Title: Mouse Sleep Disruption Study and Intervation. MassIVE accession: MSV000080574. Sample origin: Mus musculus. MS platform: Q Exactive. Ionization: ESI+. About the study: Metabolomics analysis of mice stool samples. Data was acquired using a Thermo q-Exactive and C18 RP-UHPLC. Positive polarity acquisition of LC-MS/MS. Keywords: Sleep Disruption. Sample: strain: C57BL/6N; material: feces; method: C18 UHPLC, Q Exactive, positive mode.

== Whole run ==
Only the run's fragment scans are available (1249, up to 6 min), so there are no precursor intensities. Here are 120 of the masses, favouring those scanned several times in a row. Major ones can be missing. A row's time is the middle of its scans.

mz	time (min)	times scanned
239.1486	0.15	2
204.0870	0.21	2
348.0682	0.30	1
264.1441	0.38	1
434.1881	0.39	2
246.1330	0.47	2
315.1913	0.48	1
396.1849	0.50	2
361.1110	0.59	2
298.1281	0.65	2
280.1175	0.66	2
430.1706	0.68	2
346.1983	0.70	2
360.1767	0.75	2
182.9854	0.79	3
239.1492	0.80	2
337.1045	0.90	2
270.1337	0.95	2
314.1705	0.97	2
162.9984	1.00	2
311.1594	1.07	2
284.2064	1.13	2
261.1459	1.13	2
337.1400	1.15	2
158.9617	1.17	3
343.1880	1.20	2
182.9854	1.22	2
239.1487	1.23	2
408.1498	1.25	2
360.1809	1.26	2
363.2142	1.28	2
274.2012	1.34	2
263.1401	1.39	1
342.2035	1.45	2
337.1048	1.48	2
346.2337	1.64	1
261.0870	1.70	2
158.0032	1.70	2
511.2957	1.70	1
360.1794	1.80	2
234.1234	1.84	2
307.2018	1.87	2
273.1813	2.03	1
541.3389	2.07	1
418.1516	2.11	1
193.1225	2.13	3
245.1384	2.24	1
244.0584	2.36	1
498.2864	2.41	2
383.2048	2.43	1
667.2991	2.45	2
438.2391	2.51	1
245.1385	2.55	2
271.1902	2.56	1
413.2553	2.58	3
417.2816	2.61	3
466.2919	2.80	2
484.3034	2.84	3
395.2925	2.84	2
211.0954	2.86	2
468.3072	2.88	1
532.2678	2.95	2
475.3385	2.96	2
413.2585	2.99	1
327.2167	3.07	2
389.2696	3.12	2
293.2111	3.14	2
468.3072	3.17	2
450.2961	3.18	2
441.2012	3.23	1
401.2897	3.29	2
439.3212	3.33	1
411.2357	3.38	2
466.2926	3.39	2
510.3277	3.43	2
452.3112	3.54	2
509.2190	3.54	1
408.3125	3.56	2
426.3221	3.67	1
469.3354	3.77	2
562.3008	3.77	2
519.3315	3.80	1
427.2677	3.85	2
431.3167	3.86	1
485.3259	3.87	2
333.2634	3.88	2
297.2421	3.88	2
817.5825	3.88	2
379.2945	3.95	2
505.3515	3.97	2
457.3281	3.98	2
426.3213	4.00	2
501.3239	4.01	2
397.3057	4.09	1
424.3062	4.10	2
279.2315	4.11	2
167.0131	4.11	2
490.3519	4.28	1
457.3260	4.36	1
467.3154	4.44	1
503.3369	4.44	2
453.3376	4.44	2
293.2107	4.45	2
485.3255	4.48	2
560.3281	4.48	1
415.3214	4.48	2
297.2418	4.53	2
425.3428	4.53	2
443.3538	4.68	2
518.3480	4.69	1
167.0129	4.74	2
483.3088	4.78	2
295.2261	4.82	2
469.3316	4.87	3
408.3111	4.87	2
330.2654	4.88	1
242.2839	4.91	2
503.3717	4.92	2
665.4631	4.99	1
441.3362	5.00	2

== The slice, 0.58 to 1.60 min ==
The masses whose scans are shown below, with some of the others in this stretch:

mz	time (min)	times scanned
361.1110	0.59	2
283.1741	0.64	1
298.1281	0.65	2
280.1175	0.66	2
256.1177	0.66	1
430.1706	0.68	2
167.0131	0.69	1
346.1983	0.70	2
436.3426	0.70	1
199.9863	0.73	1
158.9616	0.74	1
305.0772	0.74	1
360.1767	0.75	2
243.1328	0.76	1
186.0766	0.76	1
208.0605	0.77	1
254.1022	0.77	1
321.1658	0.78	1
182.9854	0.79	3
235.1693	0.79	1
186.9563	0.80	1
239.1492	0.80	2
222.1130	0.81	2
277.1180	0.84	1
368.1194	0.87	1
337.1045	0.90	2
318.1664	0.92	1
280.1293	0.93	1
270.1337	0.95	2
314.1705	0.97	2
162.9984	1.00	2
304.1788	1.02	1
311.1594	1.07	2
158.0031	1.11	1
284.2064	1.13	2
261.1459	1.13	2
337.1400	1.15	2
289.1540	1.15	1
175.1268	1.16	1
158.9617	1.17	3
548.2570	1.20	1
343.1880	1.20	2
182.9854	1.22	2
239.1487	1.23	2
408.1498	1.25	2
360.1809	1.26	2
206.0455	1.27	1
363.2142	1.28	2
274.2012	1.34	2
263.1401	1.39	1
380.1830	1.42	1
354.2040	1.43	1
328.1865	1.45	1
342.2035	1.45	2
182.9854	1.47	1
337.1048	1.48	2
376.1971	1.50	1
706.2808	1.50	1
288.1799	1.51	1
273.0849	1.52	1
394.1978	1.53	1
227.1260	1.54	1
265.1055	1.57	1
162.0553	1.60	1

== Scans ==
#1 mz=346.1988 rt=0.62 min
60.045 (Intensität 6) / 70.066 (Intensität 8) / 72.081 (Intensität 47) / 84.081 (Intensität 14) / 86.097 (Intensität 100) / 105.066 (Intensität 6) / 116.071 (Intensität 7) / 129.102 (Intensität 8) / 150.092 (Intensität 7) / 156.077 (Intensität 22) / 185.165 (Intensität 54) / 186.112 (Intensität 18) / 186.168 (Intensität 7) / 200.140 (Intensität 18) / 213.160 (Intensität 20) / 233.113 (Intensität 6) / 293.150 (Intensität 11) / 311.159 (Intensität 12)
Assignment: [M+H]+ of C15H27N3O6; a weak lead is Leu-Val-Asp, CC(C)CC(N)C(=O)NC(C(=O)NC(CC(=O)O)C(=O)O)C(C)C or something close to it. Likely class: Polypeptides.
Peaks:
311.159: C15H23N2O5+
293.150: C15H21N2O4+
233.113: C9H17N2O5+
213.160: C11H21N2O2+
200.140: C9H18N3O2+
186.112: C9H16NO3+
185.165: C10H21N2O+
156.077: C6H10N3O2+
150.092: C9H12NO+
129.102: C6H13N2O+
116.071: C5H10NO2+
105.066: C3H9N2O2+
86.097: C5H12N+
84.081: C5H10N+
72.081: C4H10N+
70.066: C4H8N+
60.045: C2H6NO+

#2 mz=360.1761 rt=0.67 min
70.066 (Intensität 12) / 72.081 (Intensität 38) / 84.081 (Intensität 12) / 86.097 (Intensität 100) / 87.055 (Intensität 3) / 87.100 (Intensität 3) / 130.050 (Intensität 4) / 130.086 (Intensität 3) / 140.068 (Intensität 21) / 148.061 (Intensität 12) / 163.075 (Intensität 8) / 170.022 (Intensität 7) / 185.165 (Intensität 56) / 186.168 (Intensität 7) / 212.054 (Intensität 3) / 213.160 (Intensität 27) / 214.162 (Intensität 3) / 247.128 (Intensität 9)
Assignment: Ion formula probably C15H26N3O7+.
Peaks:
247.128: C10H19N2O5+
213.160: C11H21N2O2+
185.165: C10H21N2O+
163.075: C10H11O2+
148.061: C5H10NO4+
86.097: C5H12N+
84.081: C5H10N+
72.081: C4H10N+
70.066: C4H8N+

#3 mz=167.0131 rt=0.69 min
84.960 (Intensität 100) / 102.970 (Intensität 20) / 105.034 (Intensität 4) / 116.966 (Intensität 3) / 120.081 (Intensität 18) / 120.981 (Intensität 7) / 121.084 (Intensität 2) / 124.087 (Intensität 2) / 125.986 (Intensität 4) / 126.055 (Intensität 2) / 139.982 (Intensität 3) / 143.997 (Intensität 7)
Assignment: Probably not a sample metabolite as such: calcium adduct ion, CaC5H7N2O2+.

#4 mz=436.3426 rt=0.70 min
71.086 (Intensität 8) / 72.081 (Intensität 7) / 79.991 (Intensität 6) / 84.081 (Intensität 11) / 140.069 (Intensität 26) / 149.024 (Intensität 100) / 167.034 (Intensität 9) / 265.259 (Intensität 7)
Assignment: Ion C26H46NO4+, likely [M+NH4]+ of C26H42O4; structure open. Likely class: Benzene and substituted derivatives.
Possible structures for C26H42O4 [M+NH4]+ (probability):
Dinonyl phthalate, CCCCCCCCCOC(=O)c1ccccc1C(=O)OCCCCCCCCC: 11%
Octyl decyl phthalate, CCCCCCCCCCOC(=O)c1ccccc1C(=O)OCCCCCCCC: 5%
1-O-heptyl 2-O-undecyl benzene-1,2-dicarboxylate, CCCCCCCCCCCOC(=O)c1ccccc1C(=O)OCCCCCCC: 4%
bis(2-ethylheptyl) benzene-1,2-dicarboxylate, CCCCCC(CC)COC(=O)c1ccccc1C(=O)OCC(CC)CCCCC: 3%
none of these: 77%
Peaks:
167.034: C8H7O4+
149.024: C8H5O3+
71.086: C5H11+

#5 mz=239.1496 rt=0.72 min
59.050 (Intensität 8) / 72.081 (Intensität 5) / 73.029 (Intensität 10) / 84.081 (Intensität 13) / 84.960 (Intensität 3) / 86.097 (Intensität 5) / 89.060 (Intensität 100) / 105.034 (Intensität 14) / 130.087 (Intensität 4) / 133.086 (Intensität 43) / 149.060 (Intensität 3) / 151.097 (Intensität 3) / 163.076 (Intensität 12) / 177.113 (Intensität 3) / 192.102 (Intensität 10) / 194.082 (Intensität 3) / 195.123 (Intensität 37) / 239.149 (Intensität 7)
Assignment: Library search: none. Formula: undetermined. Fragments with one fitting formula: 89.060 C4H9O2+, 86.097 C5H12N+, 84.081 C5H10N+, 59.050 C3H7O+. Possible markers: 89.060 (polyethylene glycol unit).

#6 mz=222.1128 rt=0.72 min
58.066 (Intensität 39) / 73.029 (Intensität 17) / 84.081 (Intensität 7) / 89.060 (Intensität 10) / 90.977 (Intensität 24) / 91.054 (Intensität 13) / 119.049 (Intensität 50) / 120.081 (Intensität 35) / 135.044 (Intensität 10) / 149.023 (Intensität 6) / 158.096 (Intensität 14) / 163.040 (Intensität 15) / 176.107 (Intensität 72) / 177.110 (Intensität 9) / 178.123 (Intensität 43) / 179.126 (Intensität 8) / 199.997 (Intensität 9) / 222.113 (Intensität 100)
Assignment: Ion C12H16NO3+, likely [M+H]+ of C12H15NO3; structure open.
Peaks:
222.113: precursor
178.123: C11H16NO+
176.107: C11H14NO+
163.040: C9H7O3+
158.096: C11H12N+
149.023: C8H5O3+
135.044: C8H7O2+
120.081: C8H10N+
119.049: C8H7O+
91.054: C7H7+
84.081: C5H10N+
73.029: C3H5O2+
58.066: C3H8N+

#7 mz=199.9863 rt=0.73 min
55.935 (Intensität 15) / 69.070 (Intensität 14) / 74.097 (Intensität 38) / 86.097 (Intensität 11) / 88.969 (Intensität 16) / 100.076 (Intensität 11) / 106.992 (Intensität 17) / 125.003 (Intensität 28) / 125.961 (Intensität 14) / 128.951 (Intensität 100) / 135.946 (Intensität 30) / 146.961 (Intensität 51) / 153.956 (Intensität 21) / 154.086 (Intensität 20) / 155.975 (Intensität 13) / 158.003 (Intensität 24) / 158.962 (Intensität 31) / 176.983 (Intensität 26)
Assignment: Probably not a sample metabolite as such: iron adduct ion, FeC5H8N2O3+. A better scan would help confirm this.

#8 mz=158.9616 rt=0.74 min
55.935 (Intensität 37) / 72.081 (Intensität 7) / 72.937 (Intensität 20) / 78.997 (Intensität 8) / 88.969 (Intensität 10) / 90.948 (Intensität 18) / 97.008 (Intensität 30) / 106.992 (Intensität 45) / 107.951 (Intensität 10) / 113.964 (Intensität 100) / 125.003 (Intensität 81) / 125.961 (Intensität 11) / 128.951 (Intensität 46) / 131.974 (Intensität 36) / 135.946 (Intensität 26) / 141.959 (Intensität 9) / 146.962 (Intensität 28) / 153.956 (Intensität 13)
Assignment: Reads as salt cluster ion.

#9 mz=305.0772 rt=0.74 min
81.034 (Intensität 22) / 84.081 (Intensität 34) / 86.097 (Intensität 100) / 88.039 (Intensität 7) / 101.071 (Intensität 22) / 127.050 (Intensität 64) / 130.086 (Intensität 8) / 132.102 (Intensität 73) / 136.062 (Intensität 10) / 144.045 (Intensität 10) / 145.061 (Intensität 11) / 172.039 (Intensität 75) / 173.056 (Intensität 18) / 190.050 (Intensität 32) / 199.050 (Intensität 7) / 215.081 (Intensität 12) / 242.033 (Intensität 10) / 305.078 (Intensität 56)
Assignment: Ion C14H13N2O6+, likely [M+H]+ of C14H12N2O6; structure open. Likely class: Carboxylic acids and derivatives.
Possible structures for C14H12N2O6 [M+H]+ (probability):
2-(2-oxo-1,2-dihydroquinoline-4-carboxamido)succinic acid, O=C(O)CC(NC(=O)c1cc(O)nc2ccccc12)C(=O)O: 10%
N#CC(=Cc1ccc(O)cc1)C(=O)NC(CC(=O)O)C(=O)O (in silico): 10%
none of these: 80%
Peaks:
305.078: precursor
215.081: C12H11N2O2+
199.050: C11H7N2O2+
190.050: C10H8NO3+
173.056: C6H9N2O4+
172.039: C10H6NO2+
144.045: C9H6NO+
127.050: C5H7N2O2+
88.039: C3H6NO2+
81.034: C5H5O+

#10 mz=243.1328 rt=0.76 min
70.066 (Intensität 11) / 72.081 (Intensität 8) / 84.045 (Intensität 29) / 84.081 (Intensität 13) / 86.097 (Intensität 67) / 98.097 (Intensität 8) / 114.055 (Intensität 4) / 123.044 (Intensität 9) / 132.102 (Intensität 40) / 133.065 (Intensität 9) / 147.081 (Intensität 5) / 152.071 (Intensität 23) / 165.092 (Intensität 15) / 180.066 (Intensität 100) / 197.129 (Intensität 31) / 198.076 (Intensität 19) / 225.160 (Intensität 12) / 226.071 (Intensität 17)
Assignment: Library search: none. Formula: undetermined. Losses from the precursor: C2H7N to 198.076. Fragments with one fitting formula: 98.097 C6H12N+, 86.097 C5H12N+, 84.081 C5H10N+, 84.045 C4H6NO+, 72.081 C4H10N+, 70.066 C4H8N+. Possible markers: 86.097 (leucine or isoleucine immonium), 84.045 (glutamate or glutamine fragment).

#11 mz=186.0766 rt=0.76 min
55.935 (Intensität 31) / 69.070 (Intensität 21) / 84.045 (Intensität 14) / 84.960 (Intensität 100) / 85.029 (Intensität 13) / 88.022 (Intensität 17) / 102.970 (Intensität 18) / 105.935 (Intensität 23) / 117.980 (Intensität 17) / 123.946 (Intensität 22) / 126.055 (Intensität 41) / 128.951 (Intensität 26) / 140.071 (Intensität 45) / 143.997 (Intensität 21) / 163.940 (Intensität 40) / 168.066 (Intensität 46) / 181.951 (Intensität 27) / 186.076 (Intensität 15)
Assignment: Ion C8H12NO4+, likely [M+H]+ of C8H11NO4; structure open. Some main peaks are unassigned, so the spectrum may be mixed.

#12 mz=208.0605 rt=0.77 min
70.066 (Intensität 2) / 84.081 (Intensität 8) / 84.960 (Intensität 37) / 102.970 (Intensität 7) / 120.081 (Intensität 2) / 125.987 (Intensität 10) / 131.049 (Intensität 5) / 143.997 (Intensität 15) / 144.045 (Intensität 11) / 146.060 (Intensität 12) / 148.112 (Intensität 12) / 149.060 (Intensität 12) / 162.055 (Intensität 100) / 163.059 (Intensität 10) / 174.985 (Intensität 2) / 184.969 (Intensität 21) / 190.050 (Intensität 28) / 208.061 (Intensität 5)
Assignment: Probably not a sample metabolite as such: calcium adduct ion, CaC4H14N3O4+.

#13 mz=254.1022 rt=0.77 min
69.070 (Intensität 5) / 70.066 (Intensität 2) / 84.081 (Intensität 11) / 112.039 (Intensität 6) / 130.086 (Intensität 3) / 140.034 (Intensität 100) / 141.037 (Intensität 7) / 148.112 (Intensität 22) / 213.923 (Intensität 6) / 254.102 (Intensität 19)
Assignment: Ion C12H16NO5+, likely [M+H]+ of C12H15NO5; structure open.
Peaks:
254.102: precursor
148.112: C10H14N+
140.034: C6H6NO3+
112.039: C5H6NO2+
84.081: C5H10N+
69.070: C5H9+

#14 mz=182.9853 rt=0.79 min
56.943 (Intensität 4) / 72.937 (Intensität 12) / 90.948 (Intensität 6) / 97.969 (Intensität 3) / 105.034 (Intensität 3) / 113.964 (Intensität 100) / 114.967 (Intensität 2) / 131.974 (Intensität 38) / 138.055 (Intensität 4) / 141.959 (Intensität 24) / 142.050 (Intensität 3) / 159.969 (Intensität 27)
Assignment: Reads as inorganic or metal-containing ion.

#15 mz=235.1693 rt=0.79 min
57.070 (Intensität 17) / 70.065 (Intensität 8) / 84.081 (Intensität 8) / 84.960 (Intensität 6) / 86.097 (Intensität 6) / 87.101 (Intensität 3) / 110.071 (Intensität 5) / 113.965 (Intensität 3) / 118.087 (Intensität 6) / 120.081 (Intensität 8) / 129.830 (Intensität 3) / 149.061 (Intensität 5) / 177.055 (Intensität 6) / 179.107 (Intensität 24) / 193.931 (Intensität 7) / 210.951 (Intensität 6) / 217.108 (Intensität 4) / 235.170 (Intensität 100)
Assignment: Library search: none. Formula: undetermined. Losses from the precursor: C4H8 to 179.107. Fragments with one fitting formula: 86.097 C5H12N+, 84.081 C5H10N+, 70.065 C4H8N+, 57.070 C4H9+. Possible markers: 86.097 (leucine or isoleucine immonium), 84.081 (lysine or pipecolate immonium), 70.065 (proline immonium).

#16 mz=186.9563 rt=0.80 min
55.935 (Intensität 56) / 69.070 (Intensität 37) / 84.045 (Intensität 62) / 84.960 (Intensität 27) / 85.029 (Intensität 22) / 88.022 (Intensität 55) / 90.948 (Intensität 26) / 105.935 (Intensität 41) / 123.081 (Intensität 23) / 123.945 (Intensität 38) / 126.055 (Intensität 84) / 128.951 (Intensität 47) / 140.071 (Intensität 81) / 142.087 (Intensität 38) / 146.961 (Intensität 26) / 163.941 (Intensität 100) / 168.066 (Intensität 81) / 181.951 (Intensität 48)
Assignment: Probably not a sample metabolite as such: iron adduct ion, FeC4H5NO4+.

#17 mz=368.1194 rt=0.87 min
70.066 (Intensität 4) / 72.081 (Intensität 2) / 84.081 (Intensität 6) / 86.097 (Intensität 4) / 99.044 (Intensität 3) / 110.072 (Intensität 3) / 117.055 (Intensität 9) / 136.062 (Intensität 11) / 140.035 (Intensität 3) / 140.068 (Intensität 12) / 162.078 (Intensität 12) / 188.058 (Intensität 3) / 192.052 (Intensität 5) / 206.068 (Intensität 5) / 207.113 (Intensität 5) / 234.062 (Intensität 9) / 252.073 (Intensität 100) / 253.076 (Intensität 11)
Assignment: Ion C14H18N5O7+, likely [M+H]+ of C14H17N5O7; structure open. Likely class: Purine nucleosides.
Possible structures for C14H17N5O7 [M+H]+ (probability):
O=C(O)CC(Nc1ncnc2c1ncn2C1CC(O)C(CO)O1)C(=O)O (in silico): 21%
none of these: 79%
Peaks:
252.073: C9H10N5O4+
207.113: C11H15N2O2+
206.068: C8H8N5O2+
192.052: C7H6N5O2+
162.078: C7H8N5+
140.068: C5H8N4O+•
136.062: C5H6N5+
117.055: C5H9O3+
86.097: C5H12N+
84.081: C5H10N+
70.066: C4H8N+

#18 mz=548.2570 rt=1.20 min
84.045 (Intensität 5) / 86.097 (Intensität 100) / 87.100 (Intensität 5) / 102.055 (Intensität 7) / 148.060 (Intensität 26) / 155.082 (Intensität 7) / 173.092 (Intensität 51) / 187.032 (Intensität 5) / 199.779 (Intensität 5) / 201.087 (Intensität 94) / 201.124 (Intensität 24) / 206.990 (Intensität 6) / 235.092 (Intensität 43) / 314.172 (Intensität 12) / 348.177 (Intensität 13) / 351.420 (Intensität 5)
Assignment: Ion C22H38N5O11+, likely [M+H]+ of C22H37N5O11; structure open. Likely class: Polypeptides.
Peaks:
348.177: C14H26N3O7+
314.172: C14H24N3O5+
235.092: C8H15N2O6+
201.124: C9H17N2O3+
201.087: C8H13N2O4+
173.092: C7H13N2O3+
155.082: C7H11N2O2+
148.060: C5H10NO4+
102.055: C4H8NO2+
86.097: C5H12N+
84.045: C4H6NO+

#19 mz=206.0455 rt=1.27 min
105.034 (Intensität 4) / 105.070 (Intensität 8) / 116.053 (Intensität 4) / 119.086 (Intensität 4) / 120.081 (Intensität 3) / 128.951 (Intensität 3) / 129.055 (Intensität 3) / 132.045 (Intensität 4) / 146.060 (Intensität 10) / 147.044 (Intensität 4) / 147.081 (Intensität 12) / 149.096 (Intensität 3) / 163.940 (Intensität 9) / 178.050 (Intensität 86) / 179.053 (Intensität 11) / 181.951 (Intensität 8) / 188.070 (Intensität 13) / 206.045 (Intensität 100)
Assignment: Ion formula C10H8NO4+; adduct and structure open.
Possible structures for C10H7NO4 [M+H]+ (probability):
xanthurenic acid, O=C(O)c1cc(O)c2cccc(O)c2n1: 36%
none of these: 64%
Peaks:
206.045: precursor
178.050: C9H8NO3+
147.044: C9H7O2+
132.045: C8H6NO+
105.034: C7H5O+

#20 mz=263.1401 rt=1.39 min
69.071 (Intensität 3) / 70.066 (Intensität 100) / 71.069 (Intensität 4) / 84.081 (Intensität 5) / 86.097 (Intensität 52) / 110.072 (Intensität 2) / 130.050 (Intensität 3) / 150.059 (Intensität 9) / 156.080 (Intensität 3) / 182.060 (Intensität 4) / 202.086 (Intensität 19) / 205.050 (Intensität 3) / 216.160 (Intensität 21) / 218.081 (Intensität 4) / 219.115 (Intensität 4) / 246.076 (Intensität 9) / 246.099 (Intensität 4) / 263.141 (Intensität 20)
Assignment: Ion C14H19N2O3+, likely [M+H]+ of C14H18N2O3; structure open.
Possible structures for C14H18N2O3 [M+H]+ (probability):
Prolylyphenylalanine, O=C(O)C(Cc1ccccc1)NC(=O)C1CCCN1: 38%
none of these: 62%
Peaks:
263.141: precursor
218.081: C12H12NO3+
202.086: C12H12NO2+
182.060: C12H8NO+
86.097: C5H12N+
84.081: C5H10N+
70.066: C4H8N+

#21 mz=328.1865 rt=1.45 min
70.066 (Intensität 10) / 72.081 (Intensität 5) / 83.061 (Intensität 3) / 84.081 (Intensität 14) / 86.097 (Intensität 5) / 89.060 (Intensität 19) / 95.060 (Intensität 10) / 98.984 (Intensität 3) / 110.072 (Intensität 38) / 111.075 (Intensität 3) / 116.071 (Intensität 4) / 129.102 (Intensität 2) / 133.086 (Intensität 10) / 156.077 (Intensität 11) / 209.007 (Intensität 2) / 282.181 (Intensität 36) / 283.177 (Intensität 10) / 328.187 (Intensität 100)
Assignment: Ion C15H26N3O5+, likely [M+H]+ of C15H25N3O5; structure open. Likely class: Carboxylic acids and derivatives.
Possible structures for C15H25N3O5 [M+H]+ (probability):
O=C(CCCCCCC(O)CO)NC(Cc1cnc[nH]1)C(=O)O (in silico): 11%
none of these: 89%
Peaks:
328.187: precursor
282.181: C14H24N3O3+
156.077: C6H10N3O2+
133.086: C6H13O3+
129.102: C6H13N2O+
116.071: C5H10NO2+
110.072: C5H8N3+
95.060: C5H7N2+
89.060: C4H9O2+
86.097: C5H12N+
84.081: C5H10N+
83.061: C4H7N2+
72.081: C4H10N+
70.066: C4H8N+

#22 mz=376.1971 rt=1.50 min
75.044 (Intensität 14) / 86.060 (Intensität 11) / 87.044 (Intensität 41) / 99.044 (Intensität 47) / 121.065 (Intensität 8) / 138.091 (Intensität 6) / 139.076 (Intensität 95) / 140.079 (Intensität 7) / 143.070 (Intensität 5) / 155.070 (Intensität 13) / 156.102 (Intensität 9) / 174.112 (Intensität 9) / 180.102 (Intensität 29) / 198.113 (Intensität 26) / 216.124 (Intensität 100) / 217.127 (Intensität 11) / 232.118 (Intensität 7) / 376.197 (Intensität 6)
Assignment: Ion formula probably C17H30NO8+.
Peaks:
376.197: precursor
232.118: C10H18NO5+
216.124: C10H18NO4+
198.113: C10H16NO3+
180.102: C10H14NO2+
174.112: C8H16NO3+
156.102: C8H14NO2+
155.070: C8H11O3+
143.070: C7H11O3+
139.076: C8H11O2+
138.091: C8H12NO+
121.065: C8H9O+
99.044: C5H7O2+
87.044: C4H7O2+
86.060: C4H8NO+
75.044: C3H7O2+

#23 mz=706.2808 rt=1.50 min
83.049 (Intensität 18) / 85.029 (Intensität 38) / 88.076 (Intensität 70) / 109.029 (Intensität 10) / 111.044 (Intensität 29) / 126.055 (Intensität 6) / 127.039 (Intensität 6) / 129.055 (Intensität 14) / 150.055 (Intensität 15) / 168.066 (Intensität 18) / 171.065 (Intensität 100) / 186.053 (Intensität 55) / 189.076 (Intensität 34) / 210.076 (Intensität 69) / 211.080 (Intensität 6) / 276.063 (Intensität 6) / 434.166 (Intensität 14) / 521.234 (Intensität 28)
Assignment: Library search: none. Formula: undetermined. Fragments with one fitting formula: 88.076 C4H10NO+, 85.029 C4H5O2+, 83.049 C5H7O+.

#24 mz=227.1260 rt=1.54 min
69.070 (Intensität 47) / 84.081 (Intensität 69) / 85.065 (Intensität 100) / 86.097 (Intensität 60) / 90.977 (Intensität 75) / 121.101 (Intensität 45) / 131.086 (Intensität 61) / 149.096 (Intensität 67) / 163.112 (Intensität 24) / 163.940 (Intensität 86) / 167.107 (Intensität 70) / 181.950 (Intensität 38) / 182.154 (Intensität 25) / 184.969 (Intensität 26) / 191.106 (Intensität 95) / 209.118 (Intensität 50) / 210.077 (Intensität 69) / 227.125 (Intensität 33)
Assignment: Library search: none. Formula: undetermined. Losses from the precursor: 2 H2O to 191.106. Fragments with one fitting formula: 86.097 C5H12N+, 85.065 C5H9O+, 84.081 C5H10N+, 69.070 C5H9+. Possible markers: 86.097 (leucine or isoleucine immonium), 84.081 (lysine or pipecolate immonium).

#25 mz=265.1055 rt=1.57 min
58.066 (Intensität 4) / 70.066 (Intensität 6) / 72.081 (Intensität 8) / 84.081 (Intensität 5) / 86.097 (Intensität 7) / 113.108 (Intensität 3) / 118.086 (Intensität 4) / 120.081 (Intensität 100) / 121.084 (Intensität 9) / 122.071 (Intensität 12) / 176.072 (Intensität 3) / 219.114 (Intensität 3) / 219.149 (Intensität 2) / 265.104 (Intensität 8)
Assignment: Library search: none. Formula: undetermined. Fragments with one fitting formula: 120.081 C8H10N+, 86.097 C5H12N+, 72.081 C4H10N+, 70.066 C4H8N+. Possible markers: 120.081 (phenylalanine immonium).

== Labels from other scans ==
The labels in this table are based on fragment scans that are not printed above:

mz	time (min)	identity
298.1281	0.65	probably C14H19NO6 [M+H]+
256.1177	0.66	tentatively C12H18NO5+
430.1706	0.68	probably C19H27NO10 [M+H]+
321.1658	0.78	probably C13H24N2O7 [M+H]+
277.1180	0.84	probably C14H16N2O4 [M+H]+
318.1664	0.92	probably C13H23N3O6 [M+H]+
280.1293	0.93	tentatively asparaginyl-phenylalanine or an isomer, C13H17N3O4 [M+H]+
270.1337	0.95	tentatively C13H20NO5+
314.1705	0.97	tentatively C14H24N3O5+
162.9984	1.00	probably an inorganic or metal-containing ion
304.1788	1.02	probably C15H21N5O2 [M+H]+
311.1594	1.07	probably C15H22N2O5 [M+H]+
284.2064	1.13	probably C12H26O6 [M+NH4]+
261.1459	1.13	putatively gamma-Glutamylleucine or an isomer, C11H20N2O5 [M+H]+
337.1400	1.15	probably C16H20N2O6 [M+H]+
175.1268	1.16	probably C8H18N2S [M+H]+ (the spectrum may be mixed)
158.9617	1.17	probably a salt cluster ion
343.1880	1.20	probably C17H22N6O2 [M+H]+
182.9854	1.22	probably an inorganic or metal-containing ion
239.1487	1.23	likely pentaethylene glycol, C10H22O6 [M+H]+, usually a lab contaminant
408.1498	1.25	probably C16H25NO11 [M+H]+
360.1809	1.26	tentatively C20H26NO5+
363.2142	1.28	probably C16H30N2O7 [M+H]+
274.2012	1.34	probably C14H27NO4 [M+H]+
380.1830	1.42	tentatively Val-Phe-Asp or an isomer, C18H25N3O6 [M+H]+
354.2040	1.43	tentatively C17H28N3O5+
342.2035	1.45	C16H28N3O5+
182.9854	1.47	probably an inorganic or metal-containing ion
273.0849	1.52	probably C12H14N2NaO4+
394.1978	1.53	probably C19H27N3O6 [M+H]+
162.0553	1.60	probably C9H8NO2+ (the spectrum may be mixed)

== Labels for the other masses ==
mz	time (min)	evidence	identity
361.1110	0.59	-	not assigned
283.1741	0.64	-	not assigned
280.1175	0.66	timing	probably [M+H-H2O]+ of the molecule that gives 298.1281 (C14H19NO6)
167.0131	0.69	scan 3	probably a calcium adduct ion
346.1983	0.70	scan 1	tentatively Leu-Val-Asp or an isomer, C15H27N3O6 [M+H]+
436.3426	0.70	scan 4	probably C26H42O4 [M+NH4]+
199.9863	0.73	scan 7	probably an iron adduct ion
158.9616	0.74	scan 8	probably a salt cluster ion
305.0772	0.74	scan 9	probably C14H12N2O6 [M+H]+
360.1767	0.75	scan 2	tentatively C15H26N3O7+
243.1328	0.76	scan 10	not assigned
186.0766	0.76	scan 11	probably C8H11NO4 [M+H]+ (the spectrum may be mixed)
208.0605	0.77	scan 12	probably a calcium adduct ion
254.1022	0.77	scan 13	probably C12H15NO5 [M+H]+
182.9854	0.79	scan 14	probably an inorganic or metal-containing ion
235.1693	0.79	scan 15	not assigned
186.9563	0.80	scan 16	probably an iron adduct ion
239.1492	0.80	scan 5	not assigned
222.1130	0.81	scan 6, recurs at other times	probably C12H15NO3 [M+H]+ (perhaps background, or a peak's tail)
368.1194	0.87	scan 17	probably C14H17N5O7 [M+H]+
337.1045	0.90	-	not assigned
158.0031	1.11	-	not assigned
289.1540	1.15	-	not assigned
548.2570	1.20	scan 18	probably C22H37N5O11 [M+H]+
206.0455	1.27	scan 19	C10H8NO4+
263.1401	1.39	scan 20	probably C14H18N2O3 [M+H]+
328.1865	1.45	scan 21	probably C15H25N3O5 [M+H]+
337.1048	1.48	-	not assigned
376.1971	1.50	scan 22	tentatively C17H30NO8+
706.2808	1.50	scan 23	not assigned
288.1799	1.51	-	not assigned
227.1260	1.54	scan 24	not assigned
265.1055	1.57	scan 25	not assigned

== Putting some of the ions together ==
- At 0.65 min, 2 masses probably come from one molecule, C14H19NO6: 298.1281 [M+H]+ and 280.1175 [M+H-H2O]+.